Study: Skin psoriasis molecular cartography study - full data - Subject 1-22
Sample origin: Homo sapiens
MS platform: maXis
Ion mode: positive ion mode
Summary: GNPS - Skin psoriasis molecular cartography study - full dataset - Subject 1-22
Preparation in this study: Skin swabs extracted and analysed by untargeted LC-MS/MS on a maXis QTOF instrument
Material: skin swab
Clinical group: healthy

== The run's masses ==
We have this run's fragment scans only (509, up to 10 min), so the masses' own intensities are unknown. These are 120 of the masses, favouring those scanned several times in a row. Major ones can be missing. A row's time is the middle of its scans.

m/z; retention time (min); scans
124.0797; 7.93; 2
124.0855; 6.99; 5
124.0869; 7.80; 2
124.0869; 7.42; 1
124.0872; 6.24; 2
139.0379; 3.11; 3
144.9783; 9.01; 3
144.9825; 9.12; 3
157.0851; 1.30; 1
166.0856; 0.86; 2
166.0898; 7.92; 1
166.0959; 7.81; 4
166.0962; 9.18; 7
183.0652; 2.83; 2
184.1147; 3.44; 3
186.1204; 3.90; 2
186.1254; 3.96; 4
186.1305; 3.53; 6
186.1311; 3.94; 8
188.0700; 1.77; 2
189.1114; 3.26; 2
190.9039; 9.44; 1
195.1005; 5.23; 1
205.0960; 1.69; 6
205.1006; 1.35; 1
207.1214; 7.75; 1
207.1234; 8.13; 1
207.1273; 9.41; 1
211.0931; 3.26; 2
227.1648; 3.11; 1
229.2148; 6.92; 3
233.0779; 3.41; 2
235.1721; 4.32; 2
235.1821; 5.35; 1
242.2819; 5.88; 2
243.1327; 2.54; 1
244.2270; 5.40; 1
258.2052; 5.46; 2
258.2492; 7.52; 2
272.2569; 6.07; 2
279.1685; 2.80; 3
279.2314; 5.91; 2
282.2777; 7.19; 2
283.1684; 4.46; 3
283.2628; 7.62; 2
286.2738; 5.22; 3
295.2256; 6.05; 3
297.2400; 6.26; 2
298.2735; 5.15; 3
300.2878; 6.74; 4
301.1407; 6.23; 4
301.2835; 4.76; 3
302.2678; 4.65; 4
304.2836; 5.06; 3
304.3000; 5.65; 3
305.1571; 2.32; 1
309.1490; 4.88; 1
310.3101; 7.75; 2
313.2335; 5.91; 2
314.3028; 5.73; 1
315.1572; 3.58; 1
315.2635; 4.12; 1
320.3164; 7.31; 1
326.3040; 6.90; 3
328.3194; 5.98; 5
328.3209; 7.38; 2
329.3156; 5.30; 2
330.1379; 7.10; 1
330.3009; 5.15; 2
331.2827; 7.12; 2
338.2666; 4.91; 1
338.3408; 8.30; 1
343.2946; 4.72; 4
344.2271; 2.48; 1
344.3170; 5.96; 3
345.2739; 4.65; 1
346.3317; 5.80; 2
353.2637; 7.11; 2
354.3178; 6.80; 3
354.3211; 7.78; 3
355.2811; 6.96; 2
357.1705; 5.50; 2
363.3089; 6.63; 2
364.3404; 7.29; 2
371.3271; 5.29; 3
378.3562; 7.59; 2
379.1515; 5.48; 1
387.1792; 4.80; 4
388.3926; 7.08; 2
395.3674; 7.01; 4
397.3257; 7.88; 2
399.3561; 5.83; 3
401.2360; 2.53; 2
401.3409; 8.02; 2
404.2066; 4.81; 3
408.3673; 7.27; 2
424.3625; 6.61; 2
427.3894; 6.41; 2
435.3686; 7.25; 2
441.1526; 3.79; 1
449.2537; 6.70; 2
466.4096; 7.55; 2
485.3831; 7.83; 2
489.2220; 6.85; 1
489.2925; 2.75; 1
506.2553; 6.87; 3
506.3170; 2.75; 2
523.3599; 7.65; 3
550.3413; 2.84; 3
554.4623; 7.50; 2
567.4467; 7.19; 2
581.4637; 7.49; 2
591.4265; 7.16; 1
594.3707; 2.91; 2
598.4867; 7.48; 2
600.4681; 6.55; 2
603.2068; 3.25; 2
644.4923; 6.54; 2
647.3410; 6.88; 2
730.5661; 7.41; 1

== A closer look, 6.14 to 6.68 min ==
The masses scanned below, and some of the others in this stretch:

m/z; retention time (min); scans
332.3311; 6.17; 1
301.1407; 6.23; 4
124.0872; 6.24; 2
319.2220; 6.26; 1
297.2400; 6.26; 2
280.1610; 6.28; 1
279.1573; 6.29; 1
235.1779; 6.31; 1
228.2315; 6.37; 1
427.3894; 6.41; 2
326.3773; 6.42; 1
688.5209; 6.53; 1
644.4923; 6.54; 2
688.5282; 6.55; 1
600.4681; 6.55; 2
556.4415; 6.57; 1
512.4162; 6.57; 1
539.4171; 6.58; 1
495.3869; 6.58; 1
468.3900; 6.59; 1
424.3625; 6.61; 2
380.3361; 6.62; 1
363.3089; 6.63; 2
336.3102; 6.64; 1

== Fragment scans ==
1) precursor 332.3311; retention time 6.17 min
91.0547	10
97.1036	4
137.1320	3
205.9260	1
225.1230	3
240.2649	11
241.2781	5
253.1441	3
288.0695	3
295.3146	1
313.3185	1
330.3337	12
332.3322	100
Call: Ion formula C23H42N+; adduct and structure open.

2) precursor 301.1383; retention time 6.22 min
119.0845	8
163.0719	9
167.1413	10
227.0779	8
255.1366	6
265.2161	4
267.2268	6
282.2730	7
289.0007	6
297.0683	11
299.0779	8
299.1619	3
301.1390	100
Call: Best ion formula, uncertain: C16H22NaO4+. A better scan would help confirm this.

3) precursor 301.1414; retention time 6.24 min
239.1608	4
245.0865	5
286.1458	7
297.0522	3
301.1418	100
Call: Best ion formula, uncertain: C16H22NaO4+. A better scan would help confirm this.

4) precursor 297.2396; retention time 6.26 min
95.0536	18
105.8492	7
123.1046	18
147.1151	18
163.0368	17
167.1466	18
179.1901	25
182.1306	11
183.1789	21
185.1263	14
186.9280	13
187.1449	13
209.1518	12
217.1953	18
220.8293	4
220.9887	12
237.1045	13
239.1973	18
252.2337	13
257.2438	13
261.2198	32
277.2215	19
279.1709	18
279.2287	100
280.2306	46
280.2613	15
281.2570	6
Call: Ion formula C18H33O3+; adduct and structure open. A better scan would help confirm this. Some main peaks are unassigned, so the spectrum may be mixed.

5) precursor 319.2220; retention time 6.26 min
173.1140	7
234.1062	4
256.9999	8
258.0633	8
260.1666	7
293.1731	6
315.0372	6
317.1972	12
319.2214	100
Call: Best ion formula, uncertain: C18H32NaO3+. This ion alone may not settle the call.

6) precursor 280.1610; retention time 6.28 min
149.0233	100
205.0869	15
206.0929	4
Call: Best ion formula, uncertain: C16H23O4+. The selected precursor is its M+1 isotope peak. (p = 0.81)

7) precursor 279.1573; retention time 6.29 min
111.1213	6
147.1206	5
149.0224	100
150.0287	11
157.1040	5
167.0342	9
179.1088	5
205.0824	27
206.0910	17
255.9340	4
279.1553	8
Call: Tentatively Dibutyl phthalate, CCCCOC(=O)c1ccccc1C(=O)OCCCC or a related isomer (C16H22O4, [M+H]+). A better scan would help confirm this. (p = 0.60).
Candidates for C16H22O4 [M+H]+, with the chance of each: Dibutyl phthalate, CCCCOC(=O)c1ccccc1C(=O)OCCCC 0.42; Butyl isobutyl phthalate, CCCCOC(=O)c1ccccc1C(=O)OCC(C)C 0.15; Octyl hydrogen phthalate, CCCCCCCCOC(=O)c1ccccc1C(=O)O 0.03; other 0.40
Peaks: 149.0224: C8H5O3+ (C8H18O lost); 167.0342: C8H7O4+ (C8H16 lost)

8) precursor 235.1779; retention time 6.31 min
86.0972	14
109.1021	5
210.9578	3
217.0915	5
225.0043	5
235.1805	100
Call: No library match. No formula scored well. Small ions: 109.1021 C8H13+, 86.0972 C5H12N+. Commonly read as 86.0972 (leucine or isoleucine immonium), though other structures fit.

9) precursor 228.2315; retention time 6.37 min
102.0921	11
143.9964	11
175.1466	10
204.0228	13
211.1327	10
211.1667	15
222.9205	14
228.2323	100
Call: Best ion formula, uncertain: C14H30NO+. A better scan would help confirm this.

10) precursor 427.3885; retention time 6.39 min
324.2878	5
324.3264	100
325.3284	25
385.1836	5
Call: Tentatively carboxymethyl-dimethyl-[3-(octadecanoylamino)propyl]azanium, CCCCCCCCCCCCCCCCCC(=O)NCCC[N+](C)(C)CC(=O)[O-] or a related isomer (C25H50N2O3, [M+H]+). A better scan would help confirm this. (p = 0.55).
Peaks: 324.2878: C20H38NO2+ (C5H13NO lost); 324.3264: C21H42NO+ (C4H9NO2 lost)

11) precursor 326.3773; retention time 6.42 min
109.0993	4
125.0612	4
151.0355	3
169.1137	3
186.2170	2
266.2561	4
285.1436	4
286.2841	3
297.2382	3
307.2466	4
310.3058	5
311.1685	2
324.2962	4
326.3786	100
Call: Best ion formula, uncertain: C22H48N+. A better scan would help confirm this.

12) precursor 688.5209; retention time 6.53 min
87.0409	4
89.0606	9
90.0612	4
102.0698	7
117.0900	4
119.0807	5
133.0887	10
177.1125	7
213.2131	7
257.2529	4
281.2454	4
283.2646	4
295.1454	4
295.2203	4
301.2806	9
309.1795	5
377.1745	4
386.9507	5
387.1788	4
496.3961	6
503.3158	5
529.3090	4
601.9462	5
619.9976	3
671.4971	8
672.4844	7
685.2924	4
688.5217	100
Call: Best ion formula, uncertain: C34H74NO12+.

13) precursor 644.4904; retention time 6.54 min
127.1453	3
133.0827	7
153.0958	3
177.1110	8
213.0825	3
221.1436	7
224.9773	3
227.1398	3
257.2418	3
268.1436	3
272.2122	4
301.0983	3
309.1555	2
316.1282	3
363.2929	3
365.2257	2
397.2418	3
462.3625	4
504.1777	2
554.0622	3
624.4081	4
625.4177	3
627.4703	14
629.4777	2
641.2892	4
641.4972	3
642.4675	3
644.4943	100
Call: Ion formula C32H70NO11+; adduct and structure open. A better scan would help confirm this.

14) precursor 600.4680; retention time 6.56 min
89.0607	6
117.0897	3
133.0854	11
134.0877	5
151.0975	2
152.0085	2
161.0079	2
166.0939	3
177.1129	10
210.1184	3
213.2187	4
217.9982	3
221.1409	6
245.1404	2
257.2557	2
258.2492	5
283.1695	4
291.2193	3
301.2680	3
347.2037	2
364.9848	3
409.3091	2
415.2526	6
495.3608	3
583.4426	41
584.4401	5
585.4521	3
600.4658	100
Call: Tentatively Polidocanol, CCCCCCCCCCCCOCCOCCOCCOCCOCCOCCOCCOCCOCCO or a related isomer (C30H62O10, [M+NH4]+). (p = 0.61).
Peaks: 89.0607: C4H9O2+; 117.0897: C6H13O2+; 133.0854: C6H13O3+; 151.0975: C6H15O4+; 161.0079: C5H5O6+; 177.1129: C8H17O4+; 221.1409: C13H19NO2+•; 283.1695: C19H23O2+; 415.2526: C18H39O10+ (C12H27N lost); 583.4426: C30H63O10+ (NH3 lost); 584.4401: C29H62NO10+ (CH4 lost); 600.4658: C30H66NO10+ precursor

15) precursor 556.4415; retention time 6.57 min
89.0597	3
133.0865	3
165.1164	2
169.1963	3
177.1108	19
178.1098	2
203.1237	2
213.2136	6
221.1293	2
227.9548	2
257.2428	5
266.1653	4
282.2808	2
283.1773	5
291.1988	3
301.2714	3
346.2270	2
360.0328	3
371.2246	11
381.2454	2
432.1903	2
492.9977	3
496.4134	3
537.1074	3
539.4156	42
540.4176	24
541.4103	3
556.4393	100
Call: Ion C28H62NO9+, likely [M+NH4]+ of C28H58O9; structure open. (p = 0.90).
Candidates for C28H58O9 [M+NH4]+, with the chance of each: Octaethylene glycol monododecyl ether, CCCCCCCCCCCCOCCOCCOCCOCCOCCOCCOCCOCCO 0.49; other 0.51
Peaks: 89.0597: C4H9O2+; 133.0865: C6H13O3+; 177.1108: C8H17O4+; 282.2808: C18H36NO+; 283.1773: C15H25NO4+•; 301.2714: C18H37O3+; 371.2246: C16H35O9+ (C12H27N lost); 539.4156: C28H59O9+ (NH3 lost); 556.4393: C28H62NO9+ precursor

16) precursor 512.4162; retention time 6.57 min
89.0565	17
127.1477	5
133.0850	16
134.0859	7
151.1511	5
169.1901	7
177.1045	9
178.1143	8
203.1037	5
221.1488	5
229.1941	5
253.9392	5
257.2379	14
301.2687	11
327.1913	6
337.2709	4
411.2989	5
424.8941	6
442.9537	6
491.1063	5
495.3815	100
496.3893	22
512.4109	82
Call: Ion formula C26H58NO8+; adduct and structure open. A better scan would help confirm this.

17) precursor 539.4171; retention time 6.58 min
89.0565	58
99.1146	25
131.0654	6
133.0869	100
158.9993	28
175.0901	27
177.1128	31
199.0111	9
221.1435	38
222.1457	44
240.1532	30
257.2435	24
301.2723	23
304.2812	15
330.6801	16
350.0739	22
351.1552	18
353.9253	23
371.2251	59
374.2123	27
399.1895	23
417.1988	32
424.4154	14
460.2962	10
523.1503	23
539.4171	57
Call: Comes out with scan 15, and together they fit one molecule, C28H58O9, as [M+NH4]+ there and [M+H]+ here. That would make the ion C28H59O9+.

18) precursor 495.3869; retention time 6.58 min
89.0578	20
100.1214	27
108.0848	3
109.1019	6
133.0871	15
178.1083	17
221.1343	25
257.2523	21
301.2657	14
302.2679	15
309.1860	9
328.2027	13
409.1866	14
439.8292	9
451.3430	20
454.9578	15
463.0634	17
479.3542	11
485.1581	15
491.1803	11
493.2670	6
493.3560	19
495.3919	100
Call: Best ion formula, uncertain: C26H55O8+. Some main peaks are unassigned, so the spectrum may be mixed.

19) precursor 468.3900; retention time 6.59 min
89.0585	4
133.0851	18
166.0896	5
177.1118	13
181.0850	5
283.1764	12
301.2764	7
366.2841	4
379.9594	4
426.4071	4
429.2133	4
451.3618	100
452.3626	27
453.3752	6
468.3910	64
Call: Ion C24H54NO7+, likely [M+NH4]+ of C24H50O7; structure open. A better scan would help confirm this. (p = 0.70).
Candidates for C24H50O7 [M+NH4]+, with the chance of each: Hexaethylene glycol monododecyl ether, CCCCCCCCCCCCOCCOCCOCCOCCOCCOCCO 0.24; other 0.76
Peaks: 181.0850: C10H13O3+; 283.1764: C12H27O7+ (C12H27N lost); 366.2841: C18H40NO6+ (C6H14O lost); 451.3618: C24H51O7+ (NH3 lost); 468.3910: C24H54NO7+ precursor

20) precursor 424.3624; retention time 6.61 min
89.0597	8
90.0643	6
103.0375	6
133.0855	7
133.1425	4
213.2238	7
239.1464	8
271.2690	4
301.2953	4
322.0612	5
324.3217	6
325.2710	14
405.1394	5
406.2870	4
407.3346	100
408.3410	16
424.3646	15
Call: [M+NH4]+ of C22H46O6; probably Laureth-5, CCCCCCCCCCCCOCCOCCOCCOCCOCCO or a near isomer. (p = 0.83).
Peaks: 325.2710: C20H37O3+; 407.3346: C22H47O6+ (NH3 lost); 424.3646: C22H50NO6+ precursor

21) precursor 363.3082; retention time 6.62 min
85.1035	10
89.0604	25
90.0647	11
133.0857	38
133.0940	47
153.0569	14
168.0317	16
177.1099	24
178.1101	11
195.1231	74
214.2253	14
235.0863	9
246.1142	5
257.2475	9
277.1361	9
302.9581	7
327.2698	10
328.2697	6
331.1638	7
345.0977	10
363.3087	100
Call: Tentatively 3,6,9,12-Tetraoxatetracosan-1-ol, CCCCCCCCCCCCOCCOCCOCCOCCO or a related isomer (C20H42O5, [M+H]+).

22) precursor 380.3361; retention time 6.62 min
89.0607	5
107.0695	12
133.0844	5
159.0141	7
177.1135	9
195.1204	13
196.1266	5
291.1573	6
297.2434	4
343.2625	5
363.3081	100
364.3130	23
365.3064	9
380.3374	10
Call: Elutes with scan 21, and the two masses fit one molecule, C20H42O5, as [M+H]+ there and [M+NH4]+ here. [M+NH4]+ of C20H42O5; probably 3,6,9,12-Tetraoxatetracosan-1-ol, CCCCCCCCCCCCOCCOCCOCCOCCO or a near isomer. A better scan would help confirm this. (p = 0.76).
Peaks: 107.0695: C4H11O3+; 363.3081: C20H43O5+ (NH3 lost); 380.3374: C20H46NO5+ precursor

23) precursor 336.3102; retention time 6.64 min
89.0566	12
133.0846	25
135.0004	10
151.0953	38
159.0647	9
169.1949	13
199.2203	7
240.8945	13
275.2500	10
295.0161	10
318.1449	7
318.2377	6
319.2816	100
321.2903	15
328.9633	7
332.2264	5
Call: [M+NH4]+ of C18H38O4; probably Triethylene Glycol Monododecyl Ether, CCCCCCCCCCCCOCCOCCOCCO or a near isomer. A better scan would help confirm this. (p = 0.75).
Peaks: 151.0953: C6H15O4+ (C12H27N lost); 169.1949: C12H25+; 319.2816: C18H39O4+ (NH3 lost)

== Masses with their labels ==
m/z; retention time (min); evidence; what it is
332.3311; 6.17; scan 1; probably C23H42N+
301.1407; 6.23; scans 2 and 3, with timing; probably [M+Na]+ of the molecule that gives 279.1573 (tentatively Dibutyl phthalate or an isomer), usually a lab contaminant
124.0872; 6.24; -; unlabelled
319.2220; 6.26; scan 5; tentatively C18H32NaO3+
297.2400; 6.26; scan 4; probably C18H33O3+ (the spectrum may be mixed)
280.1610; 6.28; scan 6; perhaps an isotope peak of C16H23O4+
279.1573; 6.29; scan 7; tentatively Dibutyl phthalate or an isomer, C16H22O4 [M+H]+, usually a lab contaminant
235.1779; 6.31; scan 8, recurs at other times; unlabelled (perhaps background, or a peak's tail)
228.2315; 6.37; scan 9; tentatively C14H30NO+
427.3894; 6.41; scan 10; tentatively carboxymethyl-dimethyl-[3-(octadecanoylamino)propyl]azanium or an isomer, C25H50N2O3 [M+H]+, usually a lab contaminant
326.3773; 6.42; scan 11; tentatively C22H48N+
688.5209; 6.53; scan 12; tentatively C34H74NO12+, in a PEG-type series, so probably a contaminant
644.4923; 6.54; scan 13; probably C32H70NO11+, in a PEG-type series, so probably a contaminant
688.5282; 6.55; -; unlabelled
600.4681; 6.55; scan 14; tentatively Polidocanol or an isomer, C30H62O10 [M+NH4]+, usually a lab contaminant
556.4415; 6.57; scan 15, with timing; probably [M+NH4]+ of the molecule that gives 539.4171 (C28H58O9)
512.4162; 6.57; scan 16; probably C26H58NO8+, in a PEG-type series, so probably a contaminant
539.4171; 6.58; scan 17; probably C28H58O9 [M+H]+
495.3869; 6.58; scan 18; tentatively C26H55O8+ (the spectrum may be mixed)
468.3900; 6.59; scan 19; probably C24H50O7 [M+NH4]+, in a PEG-type series, so probably a contaminant
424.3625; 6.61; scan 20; likely Laureth-5 or an isomer, C22H46O6 [M+NH4]+, usually a lab contaminant
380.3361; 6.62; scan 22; likely 3,6,9,12-Tetraoxatetracosan-1-ol or an isomer, C20H42O5 [M+NH4]+, usually a lab contaminant
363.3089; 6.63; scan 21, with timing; probably [M+H]+ of the molecule that gives 380.3361 (likely 3,6,9,12-Tetraoxatetracosan-1-ol or an isomer), usually a lab contaminant
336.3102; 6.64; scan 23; likely Triethylene Glycol Monododecyl Ether or an isomer, C18H38O4 [M+NH4]+, usually a lab contaminant

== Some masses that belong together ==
- At 6.29 min, 2 masses probably come from one molecule, tentatively Dibutyl phthalate or an isomer (C16H22O4), usually a lab contaminant: 279.1573 [M+H]+ and 301.1407 [M+Na]+.
- At 6.58 min, 2 masses probably come from one molecule, C28H58O9: 539.4171 [M+H]+ and 556.4415 [M+NH4]+.
- At 6.62 min, 2 masses probably come from one molecule, likely 3,6,9,12-Tetraoxatetracosan-1-ol or an isomer (C20H42O5), usually a lab contaminant: 380.3361 [M+NH4]+ and 363.3089 [M+H]+.